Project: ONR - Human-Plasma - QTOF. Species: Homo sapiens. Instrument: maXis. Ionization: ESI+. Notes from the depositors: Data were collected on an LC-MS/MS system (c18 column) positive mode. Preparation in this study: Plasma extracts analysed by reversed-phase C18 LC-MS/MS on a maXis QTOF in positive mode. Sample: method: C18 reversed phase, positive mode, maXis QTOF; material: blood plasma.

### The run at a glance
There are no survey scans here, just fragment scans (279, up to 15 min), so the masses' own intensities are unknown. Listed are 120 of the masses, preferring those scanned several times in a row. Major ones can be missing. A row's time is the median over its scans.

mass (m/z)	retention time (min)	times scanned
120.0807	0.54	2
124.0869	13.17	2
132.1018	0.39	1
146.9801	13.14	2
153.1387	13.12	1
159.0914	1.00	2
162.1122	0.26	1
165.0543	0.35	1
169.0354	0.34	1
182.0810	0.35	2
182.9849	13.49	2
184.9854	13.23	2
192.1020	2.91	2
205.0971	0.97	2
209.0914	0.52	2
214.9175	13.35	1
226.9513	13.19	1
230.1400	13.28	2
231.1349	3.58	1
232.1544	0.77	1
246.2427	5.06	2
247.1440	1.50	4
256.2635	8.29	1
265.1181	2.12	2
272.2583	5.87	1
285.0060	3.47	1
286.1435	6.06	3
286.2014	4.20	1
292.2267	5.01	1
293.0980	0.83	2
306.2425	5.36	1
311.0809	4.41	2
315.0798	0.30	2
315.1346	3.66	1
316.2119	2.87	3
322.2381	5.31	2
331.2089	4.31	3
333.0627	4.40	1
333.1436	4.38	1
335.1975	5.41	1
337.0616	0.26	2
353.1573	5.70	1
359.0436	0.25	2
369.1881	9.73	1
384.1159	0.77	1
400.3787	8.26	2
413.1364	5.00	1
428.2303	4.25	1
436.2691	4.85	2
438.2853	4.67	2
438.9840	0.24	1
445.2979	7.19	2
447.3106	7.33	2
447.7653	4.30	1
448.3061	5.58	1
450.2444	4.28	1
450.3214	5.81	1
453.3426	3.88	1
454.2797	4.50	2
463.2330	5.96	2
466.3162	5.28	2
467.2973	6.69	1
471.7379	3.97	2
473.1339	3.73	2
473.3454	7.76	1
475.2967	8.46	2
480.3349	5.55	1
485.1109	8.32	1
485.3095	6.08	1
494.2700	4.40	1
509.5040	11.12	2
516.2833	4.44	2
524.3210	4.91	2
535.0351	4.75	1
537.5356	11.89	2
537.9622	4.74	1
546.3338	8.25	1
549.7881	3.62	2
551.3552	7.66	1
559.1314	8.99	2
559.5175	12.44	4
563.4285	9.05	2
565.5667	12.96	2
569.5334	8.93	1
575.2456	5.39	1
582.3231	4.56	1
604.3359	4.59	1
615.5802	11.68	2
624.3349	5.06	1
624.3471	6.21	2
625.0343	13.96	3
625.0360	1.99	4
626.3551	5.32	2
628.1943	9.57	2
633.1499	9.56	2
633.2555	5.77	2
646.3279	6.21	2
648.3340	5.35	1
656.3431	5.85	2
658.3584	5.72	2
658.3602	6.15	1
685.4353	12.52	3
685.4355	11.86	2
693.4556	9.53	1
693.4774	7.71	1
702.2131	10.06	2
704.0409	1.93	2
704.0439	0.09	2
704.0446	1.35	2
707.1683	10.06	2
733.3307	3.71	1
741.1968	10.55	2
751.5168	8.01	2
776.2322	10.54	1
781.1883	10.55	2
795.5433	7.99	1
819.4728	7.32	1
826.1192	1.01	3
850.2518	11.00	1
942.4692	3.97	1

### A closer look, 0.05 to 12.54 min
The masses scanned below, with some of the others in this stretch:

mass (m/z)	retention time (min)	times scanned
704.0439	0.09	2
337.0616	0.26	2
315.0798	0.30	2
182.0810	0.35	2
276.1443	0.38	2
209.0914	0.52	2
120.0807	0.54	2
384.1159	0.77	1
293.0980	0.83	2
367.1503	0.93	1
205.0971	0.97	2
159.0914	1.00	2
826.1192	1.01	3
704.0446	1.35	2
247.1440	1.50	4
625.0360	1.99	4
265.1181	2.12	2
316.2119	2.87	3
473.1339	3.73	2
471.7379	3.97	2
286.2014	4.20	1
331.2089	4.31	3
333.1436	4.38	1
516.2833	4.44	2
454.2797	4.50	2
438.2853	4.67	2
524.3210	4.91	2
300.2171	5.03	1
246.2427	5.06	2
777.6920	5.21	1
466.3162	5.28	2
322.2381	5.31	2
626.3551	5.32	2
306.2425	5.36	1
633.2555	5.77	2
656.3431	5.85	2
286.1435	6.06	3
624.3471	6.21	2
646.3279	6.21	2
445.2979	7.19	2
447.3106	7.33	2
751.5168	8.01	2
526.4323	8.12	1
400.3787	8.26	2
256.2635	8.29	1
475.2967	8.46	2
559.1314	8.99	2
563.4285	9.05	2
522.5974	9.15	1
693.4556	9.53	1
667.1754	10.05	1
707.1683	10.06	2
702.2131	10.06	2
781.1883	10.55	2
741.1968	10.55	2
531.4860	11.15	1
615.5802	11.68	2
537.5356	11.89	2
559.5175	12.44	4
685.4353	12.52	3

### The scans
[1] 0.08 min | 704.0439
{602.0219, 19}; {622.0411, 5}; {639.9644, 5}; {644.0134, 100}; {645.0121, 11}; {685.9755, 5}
Best formula C19H21ClF3N3O20 as [M+H]+; not identified further.
Peaks: 644.0134: C18H18ClF3NO19+ (CH4N2O lost); 645.0121: C16H18ClF2N3O20+•

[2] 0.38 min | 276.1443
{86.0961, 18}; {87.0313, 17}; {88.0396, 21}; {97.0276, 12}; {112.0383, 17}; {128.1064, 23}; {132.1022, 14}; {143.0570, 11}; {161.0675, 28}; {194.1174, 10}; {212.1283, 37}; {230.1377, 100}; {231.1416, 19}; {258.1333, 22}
Composition C12H22NO6+; not identified further. Likely class: Carboxylic acids and derivatives.
Chance of each structure for C12H23NO7 [M+H-H2O]+: 18% CC(C)CC(NCC(=O)C(O)C(O)C(O)CO)C(=O)O; 16% CC(C)CC(NC(C=O)C(O)C(O)C(O)CO)C(=O)O; 66% other
Peaks: 86.0961: C5H12N+ (C7H10O6 lost); 88.0396: C3H6NO2+ (C9H16O4 lost); 97.0276: C5H5O2+ (C7H17NO4 lost); 112.0383: C5H6NO2+ (C7H16O4 lost); 128.1064: C7H14NO+ (C5H8O5 lost); 132.1022: C6H14NO2+ (C6H8O4 lost); 194.1174: C11H16NO2+; 212.1283: C11H18NO3+ (CH2O2 + H2O lost); 230.1377: C11H20NO4+ (CH2O2 lost); 258.1333: C12H20NO5+ (H2O lost)

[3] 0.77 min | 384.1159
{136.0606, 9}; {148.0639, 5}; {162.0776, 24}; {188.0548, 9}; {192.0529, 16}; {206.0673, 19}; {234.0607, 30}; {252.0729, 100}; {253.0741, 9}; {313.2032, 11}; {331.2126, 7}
C14H17N5O8, seen as [M+H]+. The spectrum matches S-N6-succinyladenosine, O=C(O)CC(Nc1ncnc2c1ncn2C1OC(CO)C(O)C1O)C(=O)O (MSI level 2). (Nucleosides, nucleotides, and analogues > Purine nucleosides).
Peaks: 136.0606: C4H10NO4+; 162.0776: C7H8N5+; 188.0548: C7H10NO5+ (C7H8N4O3 lost); 192.0529: C9H8N2O3+•; 206.0673: C8H8N5O2+ (C6H10O6 lost); 234.0607: C8H12NO7+ (C6H6N4O lost); 252.0729: C9H10N5O4+ from *n1cnc2c(NC(CC(=O)O)C(=O)O)ncnc21

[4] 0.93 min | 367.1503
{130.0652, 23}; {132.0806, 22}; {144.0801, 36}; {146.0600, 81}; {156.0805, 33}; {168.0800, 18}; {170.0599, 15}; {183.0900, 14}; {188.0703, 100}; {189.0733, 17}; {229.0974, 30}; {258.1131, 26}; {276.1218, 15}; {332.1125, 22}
C17H22N2O7, [M+H]+: 1-beta-D-Glucopyranosyl-L-tryptophan or an isomer (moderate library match). c1ccc2c(CC(N)C(=O)O)cn(C3OC(CO)C(O)C(O)C3O)c2c1. (Nucleoside and nucleotide analogues).
Peaks: 130.0652: C9H8N+; 132.0806: C9H10N+; 144.0801: C10H10N+; 146.0600: C9H8NO+; 156.0805: C11H10N+; 168.0800: C12H10N+ (C5H13NO7 lost); 170.0599: C11H8NO+ (C6H15NO6 lost); 188.0703: C11H10NO2+ (C6H13NO5 lost); 229.0974: C13H13N2O2+ (C4H10O5 lost); 258.1131: C15H16NO3+ (C2H7NO4 lost); 276.1218: C15H18NO4+ (C2H5NO3 lost); 332.1125: C17H18NO6+ (H2O + NH3 lost)

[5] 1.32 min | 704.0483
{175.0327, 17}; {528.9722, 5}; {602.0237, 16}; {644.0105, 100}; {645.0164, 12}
Level 4: C18H20F3N3O23 | [M+H]+.
Peaks: 175.0327: C3H6F3N2O3+; 644.0105: C15H16F2N3O23+ (C3H5F lost)

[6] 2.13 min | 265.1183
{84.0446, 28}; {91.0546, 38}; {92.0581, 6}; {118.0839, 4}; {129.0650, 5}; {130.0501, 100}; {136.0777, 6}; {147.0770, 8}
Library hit: Phenylacetylglutamine; C13H16N2O4; [M+H]+; N=C(O)CCC(N=C(O)Cc1ccccc1)C(=O)O. (Organic acids and derivatives / Carboxylic acids and derivatives).
Peaks: 84.0446: C4H6NO+ (C9H11NO3 lost); 91.0546: C7H7+ benzyl/tropylium; 129.0650: C5H9N2O2+ (C8H8O2 lost); 130.0501: C5H8NO3+ from *C(CCC(=N)O)C(=O)O; 147.0770: C5H11N2O3+ (C8H6O lost)

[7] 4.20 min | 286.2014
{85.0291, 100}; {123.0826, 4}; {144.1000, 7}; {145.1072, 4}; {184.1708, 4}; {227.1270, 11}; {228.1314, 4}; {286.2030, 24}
Composition C15H28NO4+; not identified further. Likely class: Fatty Acyls.
Peaks: 85.0291: C4H5O2+; 227.1270: C12H19O4+ (C3H9N lost); 286.2030: precursor

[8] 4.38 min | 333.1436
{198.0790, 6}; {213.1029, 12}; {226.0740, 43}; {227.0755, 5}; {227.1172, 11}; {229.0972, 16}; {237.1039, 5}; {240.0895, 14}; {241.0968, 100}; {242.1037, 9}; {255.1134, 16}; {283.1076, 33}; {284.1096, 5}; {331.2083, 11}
C17H21N2O5+; most likely C17H20N2O5 as [M+H]+. No structure assigned.
Peaks: 213.1029: C13H13N2O+ (C4H8O4 lost); 226.0740: C13H10N2O2+•; 227.1172: C14H15N2O+ (C3H6O4 lost); 229.0972: C13H13N2O2+ (C4H8O3 lost); 240.0895: C14H12N2O2+•; 241.0968: C14H13N2O2+ (C3H8O3 lost); 255.1134: C15H15N2O2+ (C2H6O3 lost); 283.1076: C16H15N2O3+

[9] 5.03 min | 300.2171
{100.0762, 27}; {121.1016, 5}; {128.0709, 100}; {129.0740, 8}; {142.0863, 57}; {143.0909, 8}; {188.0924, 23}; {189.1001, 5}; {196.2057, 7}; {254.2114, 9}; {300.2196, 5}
C16H30NO4+; most likely C16H29NO4 as [M+H]+. No structure assigned. Likely class: Carboxylic acids and derivatives.
Chance of each structure for C16H29NO4 [M+H]+: 22% 4-(2-ethylhexoxy)-4-oxo-2-pyrrolidin-1-ylbutanoic acid, CCCCC(CC)COC(=O)CC(C(=O)O)N1CCCC1; 8% CCCCC(CC)COC(=O)CCN1CCCC1C(=O)O (in silico); 70% other
Peaks: 100.0762: C5H10NO+; 121.1016: C9H13+ (C7H17NO4 lost); 128.0709: C6H10NO2+ (C10H20O2 lost); 142.0863: C7H12NO2+ (C9H18O2 lost); 188.0924: C8H14NO4+ (C8H16 lost); 196.2057: C13H26N+ (C3H4O4 lost); 254.2114: C15H28NO2+ (CH2O2 lost); 300.2196: precursor

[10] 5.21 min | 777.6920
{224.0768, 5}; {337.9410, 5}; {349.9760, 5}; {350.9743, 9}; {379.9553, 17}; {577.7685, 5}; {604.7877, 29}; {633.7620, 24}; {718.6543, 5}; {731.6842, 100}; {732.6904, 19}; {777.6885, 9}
C15H11I4NO4, [M+H]+: Thyroxine or an isomer (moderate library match). NC(Cc1cc(I)c(Oc2cc(I)c(O)c(I)c2)c(I)c1)C(=O)O. Compound class: Organic acids and derivatives > Carboxylic acids and derivatives.

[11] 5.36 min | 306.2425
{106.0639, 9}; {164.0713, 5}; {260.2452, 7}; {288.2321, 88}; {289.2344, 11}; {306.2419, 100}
Composition C19H32NO2+; not identified further.
Peaks: 164.0713: C9H10NO2+ (C10H22 lost); 288.2321: C19H30NO+ (H2O lost); 306.2419: precursor

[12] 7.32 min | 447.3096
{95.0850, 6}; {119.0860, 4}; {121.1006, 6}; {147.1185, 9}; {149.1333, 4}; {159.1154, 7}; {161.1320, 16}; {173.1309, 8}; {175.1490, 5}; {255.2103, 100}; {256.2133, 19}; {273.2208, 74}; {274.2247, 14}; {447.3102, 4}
C27H43O5+; most likely C27H42O5 as [M+H]+. No structure assigned. Likely class: Steroids and steroid derivatives.
Peaks: 95.0850: C7H11+; 119.0860: C9H11+; 121.1006: C9H13+; 149.1333: C11H17+; 161.1320: C12H17+; 255.2103: C19H27+ (C8H16O5 lost); 273.2208: C19H29O+ (C8H14O4 lost); 447.3102: precursor

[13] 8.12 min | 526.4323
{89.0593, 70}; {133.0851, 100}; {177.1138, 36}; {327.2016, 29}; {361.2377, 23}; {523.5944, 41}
Composition C27H60NO8+; not identified further. Likely class: Organooxygen compounds.
Peaks: 327.2016: C14H31O8+ (C13H29N lost)

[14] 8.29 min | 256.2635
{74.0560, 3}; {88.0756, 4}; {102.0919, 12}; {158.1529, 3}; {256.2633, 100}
C16H34NO+; most likely C16H33NO as [M+H]+. No structure assigned.
Peaks: 88.0756: C4H10NO+ (C12H24 lost); 102.0919: C5H12NO+ (C11H22 lost); 158.1529: C9H20NO+ (C7H14 lost); 256.2633: precursor

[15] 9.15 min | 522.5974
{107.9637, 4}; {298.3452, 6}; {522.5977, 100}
Tentative composition C36H76N+. This scan alone may not settle the call.
Chance of each structure for C36H75N [M+H]+: 23% N,N-Didodecyl-1-dodecanamine, CCCCCCCCCCCCN(CCCCCCCCCCCC)CCCCCCCCCCCC; 77% other
Peaks: 298.3452: C20H44N+; 522.5977: precursor

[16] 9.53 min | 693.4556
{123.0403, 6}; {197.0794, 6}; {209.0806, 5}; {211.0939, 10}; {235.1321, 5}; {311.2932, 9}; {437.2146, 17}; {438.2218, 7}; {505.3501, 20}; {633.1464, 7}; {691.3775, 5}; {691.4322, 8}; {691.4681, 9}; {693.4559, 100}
Tentative composition C37H66NaO10+.
Peaks: 209.0806: C11H13O4+; 211.0939: C9H16NaO4+; 235.1321: C14H19O3+; 311.2932: C20H39O2+; 437.2146: C21H34NaO8+; 438.2218: C21H35NaO8+•; 693.4559: precursor

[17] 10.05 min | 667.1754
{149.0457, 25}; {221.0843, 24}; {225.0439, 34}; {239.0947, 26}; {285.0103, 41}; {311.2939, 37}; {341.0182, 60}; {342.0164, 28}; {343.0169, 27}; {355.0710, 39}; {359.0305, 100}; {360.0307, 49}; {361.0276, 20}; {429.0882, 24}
Likely siloxane background ion.

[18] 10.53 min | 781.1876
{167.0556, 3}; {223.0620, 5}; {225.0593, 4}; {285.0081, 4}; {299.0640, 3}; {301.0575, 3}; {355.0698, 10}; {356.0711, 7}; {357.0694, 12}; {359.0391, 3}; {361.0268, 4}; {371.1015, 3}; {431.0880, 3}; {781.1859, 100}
Likely siloxane background ion. This scan alone may not settle the call.

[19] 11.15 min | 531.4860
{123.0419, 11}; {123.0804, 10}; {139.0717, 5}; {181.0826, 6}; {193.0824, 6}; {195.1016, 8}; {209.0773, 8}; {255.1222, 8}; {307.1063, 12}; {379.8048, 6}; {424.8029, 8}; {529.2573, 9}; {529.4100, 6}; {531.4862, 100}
Composition C32H64N2NaO2+; not identified further. Another ion of the same compound would help confirm this.

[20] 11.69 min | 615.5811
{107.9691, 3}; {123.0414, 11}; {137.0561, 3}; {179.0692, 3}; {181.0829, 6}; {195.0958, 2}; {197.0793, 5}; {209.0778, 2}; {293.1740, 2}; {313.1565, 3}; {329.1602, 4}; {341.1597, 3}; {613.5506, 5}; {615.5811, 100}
Composition C38H76N2NaO2+; not identified further. Another ion of the same compound would help confirm this.

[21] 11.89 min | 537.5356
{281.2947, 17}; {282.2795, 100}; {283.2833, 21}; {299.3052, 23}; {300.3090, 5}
[M+H]+ of C34H68N2O2; a weak lead is N-[2-(hexadecanoylamino)ethyl]hexadecanamide, CCCCCCCCCCCCCCCC(=O)NCCNC(=O)CCCCCCCCCCCCCCC or something close to it. Likely class: Fatty Acyls.
Peaks: 281.2947: C18H37N2+; 282.2795: C18H36NO+; 299.3052: C18H39N2O+

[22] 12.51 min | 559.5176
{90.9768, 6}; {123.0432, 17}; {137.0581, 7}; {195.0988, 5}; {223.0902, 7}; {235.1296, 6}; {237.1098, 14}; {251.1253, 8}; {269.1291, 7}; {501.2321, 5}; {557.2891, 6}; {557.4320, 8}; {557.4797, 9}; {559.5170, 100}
Likely inorganic or metal-containing ion. This scan alone may not settle the call.

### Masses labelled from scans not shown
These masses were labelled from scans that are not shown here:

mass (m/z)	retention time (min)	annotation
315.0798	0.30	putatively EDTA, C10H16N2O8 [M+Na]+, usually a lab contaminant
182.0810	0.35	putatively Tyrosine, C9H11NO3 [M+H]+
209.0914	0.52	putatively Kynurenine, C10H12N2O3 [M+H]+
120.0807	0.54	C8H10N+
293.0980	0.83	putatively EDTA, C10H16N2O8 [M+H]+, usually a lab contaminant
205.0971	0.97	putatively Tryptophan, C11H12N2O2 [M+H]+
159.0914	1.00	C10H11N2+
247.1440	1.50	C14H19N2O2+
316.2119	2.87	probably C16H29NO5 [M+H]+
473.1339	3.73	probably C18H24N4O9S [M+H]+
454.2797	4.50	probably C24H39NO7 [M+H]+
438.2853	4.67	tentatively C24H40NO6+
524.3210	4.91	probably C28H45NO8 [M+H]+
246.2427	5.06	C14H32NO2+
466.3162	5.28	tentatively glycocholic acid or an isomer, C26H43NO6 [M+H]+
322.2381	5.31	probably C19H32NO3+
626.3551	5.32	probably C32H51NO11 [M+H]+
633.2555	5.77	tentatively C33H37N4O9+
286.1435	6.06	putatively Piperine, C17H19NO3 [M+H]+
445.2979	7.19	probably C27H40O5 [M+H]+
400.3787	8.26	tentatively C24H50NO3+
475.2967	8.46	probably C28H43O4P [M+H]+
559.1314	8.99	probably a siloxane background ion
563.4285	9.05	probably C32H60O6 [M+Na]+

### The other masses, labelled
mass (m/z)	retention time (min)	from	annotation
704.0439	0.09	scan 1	probably C19H21ClF3N3O20 [M+H]+
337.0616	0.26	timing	probably [M+2Na-H]+ of the molecule that gives 315.0798 (putatively EDTA), usually a lab contaminant
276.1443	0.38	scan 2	C12H22NO6+
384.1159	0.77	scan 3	putatively S-N6-succinyladenosine, C14H17N5O8 [M+H]+
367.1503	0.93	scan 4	tentatively 1-beta-D-Glucopyranosyl-L-tryptophan or an isomer, C17H22N2O7 [M+H]+
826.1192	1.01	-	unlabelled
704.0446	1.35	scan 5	probably C18H20F3N3O23 [M+H]+
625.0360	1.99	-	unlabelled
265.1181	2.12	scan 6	putatively Phenylacetylglutamine, C13H16N2O4 [M+H]+
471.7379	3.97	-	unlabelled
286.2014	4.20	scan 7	C15H28NO4+
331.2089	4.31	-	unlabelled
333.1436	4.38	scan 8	probably C17H20N2O5 [M+H]+
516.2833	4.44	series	probably a PEG-type polymer or detergent, one of a series with steps of C2H4O
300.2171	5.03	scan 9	probably C16H29NO4 [M+H]+
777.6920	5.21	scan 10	tentatively Thyroxine or an isomer, C15H11I4NO4 [M+H]+
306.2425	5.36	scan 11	C19H32NO2+
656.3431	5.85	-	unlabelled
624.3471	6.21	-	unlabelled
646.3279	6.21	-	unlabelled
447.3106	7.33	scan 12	probably C27H42O5 [M+H]+
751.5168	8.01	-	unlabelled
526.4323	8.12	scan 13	C27H60NO8+
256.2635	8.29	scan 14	probably C16H33NO [M+H]+
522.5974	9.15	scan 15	tentatively C36H76N+
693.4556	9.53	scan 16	tentatively C37H66NaO10+
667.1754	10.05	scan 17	probably a siloxane background ion
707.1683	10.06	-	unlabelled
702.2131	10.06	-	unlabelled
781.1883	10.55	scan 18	probably a siloxane background ion
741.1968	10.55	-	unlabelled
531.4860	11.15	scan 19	probably C32H64N2NaO2+
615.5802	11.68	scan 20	probably C38H76N2NaO2+
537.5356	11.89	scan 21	tentatively N-[2-(hexadecanoylamino)ethyl]hexadecanamide or an isomer, C34H68N2O2 [M+H]+, usually a lab contaminant
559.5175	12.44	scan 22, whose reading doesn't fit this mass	unlabelled
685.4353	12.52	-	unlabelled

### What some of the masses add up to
- At 0.30 min, 2 masses probably come from one molecule, putatively EDTA (C10H16N2O8), usually a lab contaminant: 315.0798 [M+Na]+ and 337.0616 [M+2Na-H]+.